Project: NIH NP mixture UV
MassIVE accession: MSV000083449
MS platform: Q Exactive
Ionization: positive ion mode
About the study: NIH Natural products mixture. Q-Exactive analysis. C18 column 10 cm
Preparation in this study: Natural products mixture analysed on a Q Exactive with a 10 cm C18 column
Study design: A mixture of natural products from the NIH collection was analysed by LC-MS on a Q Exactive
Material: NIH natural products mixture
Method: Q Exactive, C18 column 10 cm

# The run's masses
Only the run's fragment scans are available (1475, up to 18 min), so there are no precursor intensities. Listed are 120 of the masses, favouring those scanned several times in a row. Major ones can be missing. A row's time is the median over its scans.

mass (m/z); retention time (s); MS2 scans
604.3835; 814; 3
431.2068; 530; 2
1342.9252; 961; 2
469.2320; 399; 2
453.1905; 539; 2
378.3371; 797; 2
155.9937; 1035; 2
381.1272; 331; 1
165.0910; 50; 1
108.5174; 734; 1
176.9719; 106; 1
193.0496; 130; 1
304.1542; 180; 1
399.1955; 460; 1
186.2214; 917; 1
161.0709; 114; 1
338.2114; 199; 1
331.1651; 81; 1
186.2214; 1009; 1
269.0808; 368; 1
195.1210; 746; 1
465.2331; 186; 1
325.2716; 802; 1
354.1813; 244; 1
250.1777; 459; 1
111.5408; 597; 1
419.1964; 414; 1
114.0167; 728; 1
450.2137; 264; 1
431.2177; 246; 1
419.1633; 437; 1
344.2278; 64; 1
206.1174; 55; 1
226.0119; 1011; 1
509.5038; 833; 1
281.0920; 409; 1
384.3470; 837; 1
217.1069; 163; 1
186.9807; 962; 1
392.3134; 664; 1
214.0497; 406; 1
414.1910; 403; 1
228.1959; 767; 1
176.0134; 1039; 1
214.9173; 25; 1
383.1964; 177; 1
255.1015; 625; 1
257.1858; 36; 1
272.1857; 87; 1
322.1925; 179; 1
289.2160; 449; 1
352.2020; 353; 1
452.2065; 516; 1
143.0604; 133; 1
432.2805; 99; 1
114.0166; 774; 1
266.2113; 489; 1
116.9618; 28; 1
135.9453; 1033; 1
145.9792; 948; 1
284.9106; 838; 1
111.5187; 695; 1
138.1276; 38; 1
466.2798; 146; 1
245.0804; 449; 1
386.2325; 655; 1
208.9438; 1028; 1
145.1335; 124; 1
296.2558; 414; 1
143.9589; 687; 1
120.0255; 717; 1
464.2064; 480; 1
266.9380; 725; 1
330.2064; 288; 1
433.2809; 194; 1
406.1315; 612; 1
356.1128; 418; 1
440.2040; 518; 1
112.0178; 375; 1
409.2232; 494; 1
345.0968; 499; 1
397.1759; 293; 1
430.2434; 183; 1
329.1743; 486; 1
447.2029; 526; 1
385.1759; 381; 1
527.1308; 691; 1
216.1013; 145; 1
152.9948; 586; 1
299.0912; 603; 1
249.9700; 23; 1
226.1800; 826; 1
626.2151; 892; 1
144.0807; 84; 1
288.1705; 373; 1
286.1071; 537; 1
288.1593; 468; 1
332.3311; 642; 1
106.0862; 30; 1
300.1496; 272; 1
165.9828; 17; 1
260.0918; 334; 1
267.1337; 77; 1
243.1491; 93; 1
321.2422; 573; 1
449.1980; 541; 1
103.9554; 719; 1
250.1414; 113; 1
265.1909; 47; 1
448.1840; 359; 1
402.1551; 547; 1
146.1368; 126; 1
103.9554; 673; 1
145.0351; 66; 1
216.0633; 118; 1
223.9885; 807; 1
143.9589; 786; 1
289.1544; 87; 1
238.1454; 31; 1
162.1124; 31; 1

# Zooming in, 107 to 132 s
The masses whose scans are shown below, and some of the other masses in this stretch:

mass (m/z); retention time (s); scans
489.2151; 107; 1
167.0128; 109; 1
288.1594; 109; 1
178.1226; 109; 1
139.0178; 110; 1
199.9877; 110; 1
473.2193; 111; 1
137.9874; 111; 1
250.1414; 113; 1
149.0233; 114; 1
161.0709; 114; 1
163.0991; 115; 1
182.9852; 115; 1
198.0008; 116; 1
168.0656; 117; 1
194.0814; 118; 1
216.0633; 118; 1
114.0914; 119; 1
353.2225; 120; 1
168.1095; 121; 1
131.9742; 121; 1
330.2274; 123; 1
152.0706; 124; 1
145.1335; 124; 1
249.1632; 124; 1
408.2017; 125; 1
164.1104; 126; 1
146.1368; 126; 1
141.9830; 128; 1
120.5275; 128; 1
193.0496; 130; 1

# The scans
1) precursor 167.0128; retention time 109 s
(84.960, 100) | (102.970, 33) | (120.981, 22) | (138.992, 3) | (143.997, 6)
Likely inorganic or metal-containing ion.

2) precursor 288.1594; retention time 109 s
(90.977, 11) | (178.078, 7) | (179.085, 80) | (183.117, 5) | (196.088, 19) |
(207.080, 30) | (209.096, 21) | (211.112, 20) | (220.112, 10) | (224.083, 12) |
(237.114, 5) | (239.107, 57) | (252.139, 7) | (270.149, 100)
Likely formula C17H21NO3 ([M+H]+, ion C17H22NO3+).
Candidates for C17H21NO3 [M+H]+, with the chance of each: galanthamine, COc1ccc2c3c1OC1CC(O)C=CC31CCN(C)C2, p=44% | something else, p=56%
Annotated peaks: 270.149: C17H20NO2+ (loss of H2O) | 239.107: C16H15O2+ | 224.083: C15H12O2+• | 220.112: C16H14N+ | 211.112: C15H15O+ (loss of C2H7NO2) | 209.096: C15H13O+ | 207.080: C15H11O+ | 196.088: C14H12O+• | 183.117: C14H15+ | 179.085: C14H11+

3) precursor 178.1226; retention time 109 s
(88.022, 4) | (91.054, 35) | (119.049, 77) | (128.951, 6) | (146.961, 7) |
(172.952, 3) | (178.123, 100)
Ion formula C11H16NO+; adduct and structure open.
Annotated peaks: 178.123: C11H16NO+ (precursor) | 119.049: C8H7O+ (loss of C3H9N) | 91.054: C7H7+ (loss of C4H9NO)

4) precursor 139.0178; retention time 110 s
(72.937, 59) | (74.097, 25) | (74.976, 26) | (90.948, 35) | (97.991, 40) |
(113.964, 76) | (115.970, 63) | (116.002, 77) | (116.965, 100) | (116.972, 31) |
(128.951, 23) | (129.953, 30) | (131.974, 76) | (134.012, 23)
Likely inorganic or metal-containing ion.

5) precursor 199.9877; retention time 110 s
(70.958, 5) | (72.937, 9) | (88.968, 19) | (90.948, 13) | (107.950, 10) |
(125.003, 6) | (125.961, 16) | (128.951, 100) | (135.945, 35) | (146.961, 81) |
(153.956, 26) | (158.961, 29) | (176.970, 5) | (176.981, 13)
Likely inorganic or metal-containing ion.

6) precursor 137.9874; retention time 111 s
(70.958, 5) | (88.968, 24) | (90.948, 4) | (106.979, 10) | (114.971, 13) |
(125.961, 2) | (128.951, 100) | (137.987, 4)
Likely inorganic or metal-containing ion.

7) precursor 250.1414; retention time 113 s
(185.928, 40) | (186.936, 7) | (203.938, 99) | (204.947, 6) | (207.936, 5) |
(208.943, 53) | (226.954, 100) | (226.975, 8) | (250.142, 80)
Likely inorganic or metal-containing ion.

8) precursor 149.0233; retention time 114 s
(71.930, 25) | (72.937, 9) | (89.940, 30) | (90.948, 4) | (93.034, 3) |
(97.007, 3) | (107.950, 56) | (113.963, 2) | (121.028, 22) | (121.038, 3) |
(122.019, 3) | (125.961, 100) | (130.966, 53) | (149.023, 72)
Likely inorganic or metal-containing ion.

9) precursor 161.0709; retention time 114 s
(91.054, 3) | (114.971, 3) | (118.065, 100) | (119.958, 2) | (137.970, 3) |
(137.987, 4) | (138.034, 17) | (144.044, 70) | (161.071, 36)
Likely formula C9H8N2O ([M+H]+, ion C9H9N2O+).
Candidates for C9H8N2O [M+H]+, with the chance of each: 1H-indole-3-carboxamide, NC(=O)c1c[nH]c2ccccc12, p=19% | something else, p=81%
Annotated peaks: 161.071: C9H9N2O+ (precursor) | 144.044: C9H6NO+ (loss of NH3) | 118.065: C8H8N+ (loss of HNCO)

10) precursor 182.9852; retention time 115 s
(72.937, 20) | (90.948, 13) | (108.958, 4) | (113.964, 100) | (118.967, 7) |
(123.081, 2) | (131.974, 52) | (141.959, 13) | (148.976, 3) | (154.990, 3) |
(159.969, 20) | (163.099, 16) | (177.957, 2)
Likely inorganic or metal-containing ion.

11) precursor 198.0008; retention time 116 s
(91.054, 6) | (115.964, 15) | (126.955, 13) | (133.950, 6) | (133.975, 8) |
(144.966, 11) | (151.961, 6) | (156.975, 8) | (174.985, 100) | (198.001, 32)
Likely inorganic or metal-containing ion.

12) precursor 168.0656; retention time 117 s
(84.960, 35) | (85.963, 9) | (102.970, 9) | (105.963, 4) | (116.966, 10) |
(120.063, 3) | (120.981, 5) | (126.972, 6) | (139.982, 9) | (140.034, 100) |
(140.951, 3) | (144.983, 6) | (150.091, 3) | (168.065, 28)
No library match. No confident formula. Mass differences fit C2H4 to 140.034.

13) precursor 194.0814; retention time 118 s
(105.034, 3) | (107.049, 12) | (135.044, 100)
Best ion formula, uncertain: C10H12NO3+.
Annotated peaks: 135.044: C8H7O2+ (loss of C2H5NO) | 107.049: C7H7O+ (loss of C3H5NO2)

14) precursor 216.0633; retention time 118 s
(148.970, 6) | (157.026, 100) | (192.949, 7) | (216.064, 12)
Best ion formula, uncertain: C10H11NNaO3+. This ion alone may not settle the call.
Annotated peaks: 216.064: C10H11NNaO3+ (precursor) | 157.026: C8H6NaO2+ (loss of C2H5NO)

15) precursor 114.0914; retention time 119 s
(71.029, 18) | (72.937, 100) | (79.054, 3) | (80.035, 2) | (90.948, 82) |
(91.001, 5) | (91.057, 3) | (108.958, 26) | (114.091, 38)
Best ion formula, uncertain: C6H12NO+. Much of the strong signal is not assigned to this ion.

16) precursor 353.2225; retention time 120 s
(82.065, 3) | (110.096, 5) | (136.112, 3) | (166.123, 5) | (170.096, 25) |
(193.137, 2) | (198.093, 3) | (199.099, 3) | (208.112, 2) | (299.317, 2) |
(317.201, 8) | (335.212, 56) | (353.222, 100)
Ion formula C22H29N2O2+; adduct and structure open.
Annotated peaks: 353.222: C22H29N2O2+ (precursor) | 335.212: C22H27N2O+ (loss of H2O) | 317.201: C22H25N2+ (loss of 2 H2O) | 208.112: C15H14N+ | 170.096: C12H12N+ | 166.123: C10H16NO+ | 136.112: C9H14N+ | 110.096: C7H12N+ | 82.065: C5H8N+

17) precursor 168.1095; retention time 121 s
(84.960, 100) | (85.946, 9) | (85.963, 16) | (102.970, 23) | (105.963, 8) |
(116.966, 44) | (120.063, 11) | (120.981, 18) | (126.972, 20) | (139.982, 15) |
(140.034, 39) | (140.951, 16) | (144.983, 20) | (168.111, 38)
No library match. No confident formula.

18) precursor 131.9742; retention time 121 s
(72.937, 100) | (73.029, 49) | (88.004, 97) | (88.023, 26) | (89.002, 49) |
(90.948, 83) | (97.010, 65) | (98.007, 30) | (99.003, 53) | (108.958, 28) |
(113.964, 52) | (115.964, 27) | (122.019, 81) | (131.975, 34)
Probably not a sample metabolite as such: iron adduct ion, FeC2H6NO2+.

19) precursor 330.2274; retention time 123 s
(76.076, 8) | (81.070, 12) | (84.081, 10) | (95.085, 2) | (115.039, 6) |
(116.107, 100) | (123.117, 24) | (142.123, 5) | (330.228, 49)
Likely formula C17H31NO5 ([M+H]+, ion C17H32NO5+).
Candidates for C17H31NO5 [M+H]+, with the chance of each: COCCN1C(C)(C)CC(OC(=O)CCCC(=O)O)CC1(C)C (in silico), p=9% | COCCN1C(C)(C)CC(OC(=O)CCC(=O)OC)CC1(C)C (in silico), p=6% | something else, p=85%
Annotated peaks: 330.228: C17H32NO5+ (precursor) | 142.123: C8H16NO+ | 123.117: C9H15+ | 116.107: C6H14NO+ | 115.039: C5H7O3+ | 84.081: C5H10N+ | 81.070: C6H9+ | 76.076: C3H10NO+

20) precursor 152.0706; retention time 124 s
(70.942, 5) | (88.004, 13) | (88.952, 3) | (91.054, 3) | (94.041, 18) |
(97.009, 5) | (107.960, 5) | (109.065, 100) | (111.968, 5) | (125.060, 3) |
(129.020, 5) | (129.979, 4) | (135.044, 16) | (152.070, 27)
Ion formula C8H10NO2+; adduct and structure open. Likely class: Benzene and substituted derivatives.
Annotated peaks: 152.070: C8H10NO2+ (precursor) | 135.044: C8H7O2+ (loss of NH3) | 109.065: C7H9O+ (loss of HNCO) | 94.041: C6H6O+•

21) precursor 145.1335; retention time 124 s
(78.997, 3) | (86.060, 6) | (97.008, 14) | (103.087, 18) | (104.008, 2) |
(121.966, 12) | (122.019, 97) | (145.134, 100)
Likely formula C7H16N2O ([M+H]+, ion C7H17N2O+). Much of the strong signal is not assigned to this ion.

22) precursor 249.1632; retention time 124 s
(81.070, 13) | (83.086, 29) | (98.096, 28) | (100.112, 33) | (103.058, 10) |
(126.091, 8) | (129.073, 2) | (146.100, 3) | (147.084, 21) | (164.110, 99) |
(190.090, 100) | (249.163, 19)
Tentatively 1-(6-methylsulfinylhexyl)-3-propan-2-ylurea, CC(C)NC(=O)NCCCCCC[S+](C)[O-] (C11H24N2O2S, [M+H]+).
Candidates for C11H24N2O2S [M+H]+, with the chance of each: 1-(6-methylsulfinylhexyl)-3-propan-2-ylurea, CC(C)NC(=O)NCCCCCC[S+](C)[O-], p=67% | something else, p=33%
Annotated peaks: 249.163: C11H25N2O2S+ (precursor) | 190.090: C8H16NO2S+ (loss of C3H9N) | 164.110: C7H18NOS+ (loss of C4H7NO) | 147.084: C7H15OS+ | 126.091: C7H12NO+ | 103.058: C5H11S+ | 100.112: C6H14N+ | 98.096: C6H12N+ | 83.086: C6H11+ | 81.070: C6H9+

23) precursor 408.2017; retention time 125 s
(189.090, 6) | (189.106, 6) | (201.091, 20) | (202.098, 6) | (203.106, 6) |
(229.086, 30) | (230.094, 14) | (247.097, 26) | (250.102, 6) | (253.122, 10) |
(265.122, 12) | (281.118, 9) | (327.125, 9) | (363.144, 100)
Best ion formula, uncertain: C21H30NO7+.
Candidates for C21H26O7 [M+NH4]+, with the chance of each: CC(=O)OC1c2c(ccc3c2OC(=O)CC3)OC(C)(C)C1OC(=O)CC(C)C, p=10% | something else, p=90%
Annotated peaks: 363.144: C19H23O7+ (loss of C2H7N) | 281.118: C18H17O3+ | 265.122: C18H17O2+ | 247.097: C14H15O4+ | 230.094: C14H14O3+• | 229.086: C14H13O3+ | 203.106: C13H15O2+ | 201.091: C13H13O2+ | 189.090: C12H13O2+

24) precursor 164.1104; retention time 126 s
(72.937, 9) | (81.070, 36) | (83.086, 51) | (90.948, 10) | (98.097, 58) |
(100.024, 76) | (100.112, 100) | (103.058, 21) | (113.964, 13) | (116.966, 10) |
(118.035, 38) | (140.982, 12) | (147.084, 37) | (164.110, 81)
Best ion formula, uncertain: C7H18NOS+.
Candidates for C7H17NOS [M+H]+, with the chance of each: 6-methylsulfinylhexan-3-amine, CCC(N)CCCS(C)=O, p=4% | CS(=O)CCCCCCN (in silico), p=4% | 3-amino-2-methyl-5-methylsulfanylpentan-2-ol, CSCCC(N)C(C)(C)O, p=3% | something else, p=89%
Annotated peaks: 164.110: C7H18NOS+ (precursor) | 147.084: C7H15OS+ (loss of NH3) | 103.058: C5H11S+ (loss of C2H7NO) | 100.112: C6H14N+ (loss of CH4OS) | 98.097: C6H12N+ | 83.086: C6H11+ | 81.070: C6H9+

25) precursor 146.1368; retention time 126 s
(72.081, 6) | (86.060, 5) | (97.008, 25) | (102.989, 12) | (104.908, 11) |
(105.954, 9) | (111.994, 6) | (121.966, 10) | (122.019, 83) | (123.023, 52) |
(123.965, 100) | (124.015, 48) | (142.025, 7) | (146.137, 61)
Best ion formula, uncertain: C7H17N2O+. What was isolated is the M+1 isotope of that ion.

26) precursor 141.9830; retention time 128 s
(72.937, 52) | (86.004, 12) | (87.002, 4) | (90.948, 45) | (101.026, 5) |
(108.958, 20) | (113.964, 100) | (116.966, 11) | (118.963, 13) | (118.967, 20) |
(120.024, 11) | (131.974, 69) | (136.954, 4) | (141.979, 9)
Likely inorganic or metal-containing ion.

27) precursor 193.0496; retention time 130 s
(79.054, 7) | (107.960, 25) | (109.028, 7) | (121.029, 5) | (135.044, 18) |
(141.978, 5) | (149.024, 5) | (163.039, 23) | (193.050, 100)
Ion formula C10H9O4+; adduct and structure open.
Annotated peaks: 193.050: C10H9O4+ (precursor) | 163.039: C9H7O3+ (loss of CH2O) | 149.024: C8H5O3+ (loss of C2H4O) | 135.044: C8H7O2+ (loss of C2H2O2) | 121.029: C7H5O2+ (loss of C3H4O2) | 109.028: C6H5O2+ (loss of C4H4O2) | 79.054: C6H7+

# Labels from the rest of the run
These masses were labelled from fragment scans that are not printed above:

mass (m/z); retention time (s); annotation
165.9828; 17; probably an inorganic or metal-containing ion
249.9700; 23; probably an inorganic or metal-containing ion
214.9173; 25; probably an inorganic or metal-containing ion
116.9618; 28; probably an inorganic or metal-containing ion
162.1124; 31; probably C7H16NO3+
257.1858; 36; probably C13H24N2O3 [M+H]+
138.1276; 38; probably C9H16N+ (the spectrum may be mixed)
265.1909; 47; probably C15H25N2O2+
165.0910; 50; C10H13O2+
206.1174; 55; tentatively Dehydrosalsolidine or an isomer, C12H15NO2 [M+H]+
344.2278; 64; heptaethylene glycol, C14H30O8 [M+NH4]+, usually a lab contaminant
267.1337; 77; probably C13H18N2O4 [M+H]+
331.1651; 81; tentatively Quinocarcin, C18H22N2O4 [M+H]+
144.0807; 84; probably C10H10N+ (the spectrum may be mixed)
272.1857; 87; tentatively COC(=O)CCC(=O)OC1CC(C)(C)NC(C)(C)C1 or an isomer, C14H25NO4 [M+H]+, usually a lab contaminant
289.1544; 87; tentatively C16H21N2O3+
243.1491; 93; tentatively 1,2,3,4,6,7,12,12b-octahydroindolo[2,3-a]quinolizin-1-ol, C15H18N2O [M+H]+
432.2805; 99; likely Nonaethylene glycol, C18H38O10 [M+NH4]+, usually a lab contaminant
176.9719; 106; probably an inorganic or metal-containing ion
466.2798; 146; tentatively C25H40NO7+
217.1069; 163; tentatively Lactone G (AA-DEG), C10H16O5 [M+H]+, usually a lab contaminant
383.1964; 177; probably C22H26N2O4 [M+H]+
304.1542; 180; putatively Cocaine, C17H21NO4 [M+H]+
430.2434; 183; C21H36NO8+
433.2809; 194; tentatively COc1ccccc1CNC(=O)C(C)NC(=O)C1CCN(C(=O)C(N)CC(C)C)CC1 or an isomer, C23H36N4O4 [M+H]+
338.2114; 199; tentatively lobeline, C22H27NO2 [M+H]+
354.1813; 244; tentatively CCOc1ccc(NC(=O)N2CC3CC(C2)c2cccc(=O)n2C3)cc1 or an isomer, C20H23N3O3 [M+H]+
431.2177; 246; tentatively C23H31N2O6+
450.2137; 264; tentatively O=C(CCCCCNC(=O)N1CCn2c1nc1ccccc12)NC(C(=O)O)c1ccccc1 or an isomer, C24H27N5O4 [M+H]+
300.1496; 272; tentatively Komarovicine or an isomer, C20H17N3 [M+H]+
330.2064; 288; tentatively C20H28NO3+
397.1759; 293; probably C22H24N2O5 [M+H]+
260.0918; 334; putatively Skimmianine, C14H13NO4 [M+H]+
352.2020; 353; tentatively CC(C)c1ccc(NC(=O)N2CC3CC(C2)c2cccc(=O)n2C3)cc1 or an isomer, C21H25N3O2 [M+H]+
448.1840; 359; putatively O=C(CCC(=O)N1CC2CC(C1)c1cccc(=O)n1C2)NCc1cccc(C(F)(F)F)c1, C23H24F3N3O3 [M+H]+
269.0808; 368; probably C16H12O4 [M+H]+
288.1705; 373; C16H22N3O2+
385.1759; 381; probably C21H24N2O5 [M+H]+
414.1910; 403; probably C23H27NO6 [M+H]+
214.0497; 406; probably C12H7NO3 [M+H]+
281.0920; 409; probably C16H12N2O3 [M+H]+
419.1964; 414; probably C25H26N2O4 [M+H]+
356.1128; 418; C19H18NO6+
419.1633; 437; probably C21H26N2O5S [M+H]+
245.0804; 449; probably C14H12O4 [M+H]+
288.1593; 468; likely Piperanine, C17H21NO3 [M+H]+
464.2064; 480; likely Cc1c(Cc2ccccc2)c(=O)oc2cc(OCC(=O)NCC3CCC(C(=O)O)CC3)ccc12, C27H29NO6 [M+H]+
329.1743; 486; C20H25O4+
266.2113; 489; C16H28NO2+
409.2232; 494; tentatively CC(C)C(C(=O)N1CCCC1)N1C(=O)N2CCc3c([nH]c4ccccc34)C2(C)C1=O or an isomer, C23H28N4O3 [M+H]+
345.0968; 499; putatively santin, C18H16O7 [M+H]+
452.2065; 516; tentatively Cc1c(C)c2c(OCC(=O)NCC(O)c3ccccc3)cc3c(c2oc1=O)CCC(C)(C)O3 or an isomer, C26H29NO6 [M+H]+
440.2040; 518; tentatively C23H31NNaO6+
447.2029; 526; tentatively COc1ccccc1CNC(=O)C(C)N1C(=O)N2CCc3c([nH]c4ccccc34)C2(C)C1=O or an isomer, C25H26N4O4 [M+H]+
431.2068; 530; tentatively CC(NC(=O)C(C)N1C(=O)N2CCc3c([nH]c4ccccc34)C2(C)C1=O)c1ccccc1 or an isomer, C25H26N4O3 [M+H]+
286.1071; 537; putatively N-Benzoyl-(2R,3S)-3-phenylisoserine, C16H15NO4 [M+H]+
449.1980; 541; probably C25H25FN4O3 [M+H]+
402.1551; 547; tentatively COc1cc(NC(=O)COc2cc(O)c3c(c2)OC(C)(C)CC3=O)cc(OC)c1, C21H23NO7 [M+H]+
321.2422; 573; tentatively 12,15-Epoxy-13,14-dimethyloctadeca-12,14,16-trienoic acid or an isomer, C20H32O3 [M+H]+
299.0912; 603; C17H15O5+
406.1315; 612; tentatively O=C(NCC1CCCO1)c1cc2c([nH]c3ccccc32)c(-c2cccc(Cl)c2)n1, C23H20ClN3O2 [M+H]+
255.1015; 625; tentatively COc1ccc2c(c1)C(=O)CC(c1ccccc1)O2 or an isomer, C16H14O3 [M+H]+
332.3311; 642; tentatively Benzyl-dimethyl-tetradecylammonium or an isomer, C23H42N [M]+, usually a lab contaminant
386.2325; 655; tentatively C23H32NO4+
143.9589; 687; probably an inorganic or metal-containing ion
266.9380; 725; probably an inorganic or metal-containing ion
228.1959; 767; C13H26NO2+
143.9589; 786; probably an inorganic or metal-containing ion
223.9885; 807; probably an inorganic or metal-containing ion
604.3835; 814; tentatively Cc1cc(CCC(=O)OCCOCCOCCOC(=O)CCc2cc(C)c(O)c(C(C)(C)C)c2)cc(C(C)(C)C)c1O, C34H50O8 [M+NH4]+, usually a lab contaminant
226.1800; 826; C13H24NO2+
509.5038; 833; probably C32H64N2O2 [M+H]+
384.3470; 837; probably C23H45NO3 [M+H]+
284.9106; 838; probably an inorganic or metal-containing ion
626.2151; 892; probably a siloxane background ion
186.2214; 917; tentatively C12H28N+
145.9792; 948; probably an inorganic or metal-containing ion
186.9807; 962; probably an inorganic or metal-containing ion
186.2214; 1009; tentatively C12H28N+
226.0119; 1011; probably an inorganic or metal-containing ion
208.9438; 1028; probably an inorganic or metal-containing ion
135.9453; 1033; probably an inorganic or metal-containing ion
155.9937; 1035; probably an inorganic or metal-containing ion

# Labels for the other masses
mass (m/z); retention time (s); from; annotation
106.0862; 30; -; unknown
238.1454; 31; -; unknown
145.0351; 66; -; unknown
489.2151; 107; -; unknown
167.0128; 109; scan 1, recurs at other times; probably an inorganic or metal-containing ion (perhaps background, or a peak's tail)
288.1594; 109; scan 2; probably C17H21NO3 [M+H]+
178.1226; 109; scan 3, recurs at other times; C11H16NO+ (perhaps background, or a peak's tail)
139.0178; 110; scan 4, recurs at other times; probably an inorganic or metal-containing ion (perhaps background, or a peak's tail)
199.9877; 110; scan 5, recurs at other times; probably an inorganic or metal-containing ion (perhaps background, or a peak's tail)
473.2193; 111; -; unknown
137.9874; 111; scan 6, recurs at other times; probably an inorganic or metal-containing ion (perhaps background, or a peak's tail)
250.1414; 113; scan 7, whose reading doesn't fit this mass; unknown
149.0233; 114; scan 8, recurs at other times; probably an inorganic or metal-containing ion (perhaps background, or a peak's tail)
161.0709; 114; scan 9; probably C9H8N2O [M+H]+
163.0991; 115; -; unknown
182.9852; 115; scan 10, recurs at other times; probably an inorganic or metal-containing ion (perhaps background, or a peak's tail)
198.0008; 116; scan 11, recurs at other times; probably an inorganic or metal-containing ion (perhaps background, or a peak's tail)
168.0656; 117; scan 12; unknown
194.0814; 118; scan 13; tentatively C10H12NO3+
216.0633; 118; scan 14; tentatively C10H11NNaO3+
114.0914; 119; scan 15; tentatively C6H12NO+ (the spectrum may be mixed)
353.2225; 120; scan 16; C22H29N2O2+
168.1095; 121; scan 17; unknown
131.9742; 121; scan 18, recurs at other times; probably an iron adduct ion (perhaps background, or a peak's tail)
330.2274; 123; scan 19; probably C17H31NO5 [M+H]+
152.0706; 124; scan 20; C8H10NO2+
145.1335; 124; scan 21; probably C7H16N2O [M+H]+ (the spectrum may be mixed)
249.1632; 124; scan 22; tentatively 1-(6-methylsulfinylhexyl)-3-propan-2-ylurea, C11H24N2O2S [M+H]+
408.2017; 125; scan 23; tentatively C21H30NO7+
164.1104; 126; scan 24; tentatively C7H18NOS+
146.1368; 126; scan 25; perhaps an isotope peak of C7H17N2O+
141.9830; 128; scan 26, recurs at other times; probably an inorganic or metal-containing ion (perhaps background, or a peak's tail)
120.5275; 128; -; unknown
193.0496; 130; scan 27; C10H9O4+
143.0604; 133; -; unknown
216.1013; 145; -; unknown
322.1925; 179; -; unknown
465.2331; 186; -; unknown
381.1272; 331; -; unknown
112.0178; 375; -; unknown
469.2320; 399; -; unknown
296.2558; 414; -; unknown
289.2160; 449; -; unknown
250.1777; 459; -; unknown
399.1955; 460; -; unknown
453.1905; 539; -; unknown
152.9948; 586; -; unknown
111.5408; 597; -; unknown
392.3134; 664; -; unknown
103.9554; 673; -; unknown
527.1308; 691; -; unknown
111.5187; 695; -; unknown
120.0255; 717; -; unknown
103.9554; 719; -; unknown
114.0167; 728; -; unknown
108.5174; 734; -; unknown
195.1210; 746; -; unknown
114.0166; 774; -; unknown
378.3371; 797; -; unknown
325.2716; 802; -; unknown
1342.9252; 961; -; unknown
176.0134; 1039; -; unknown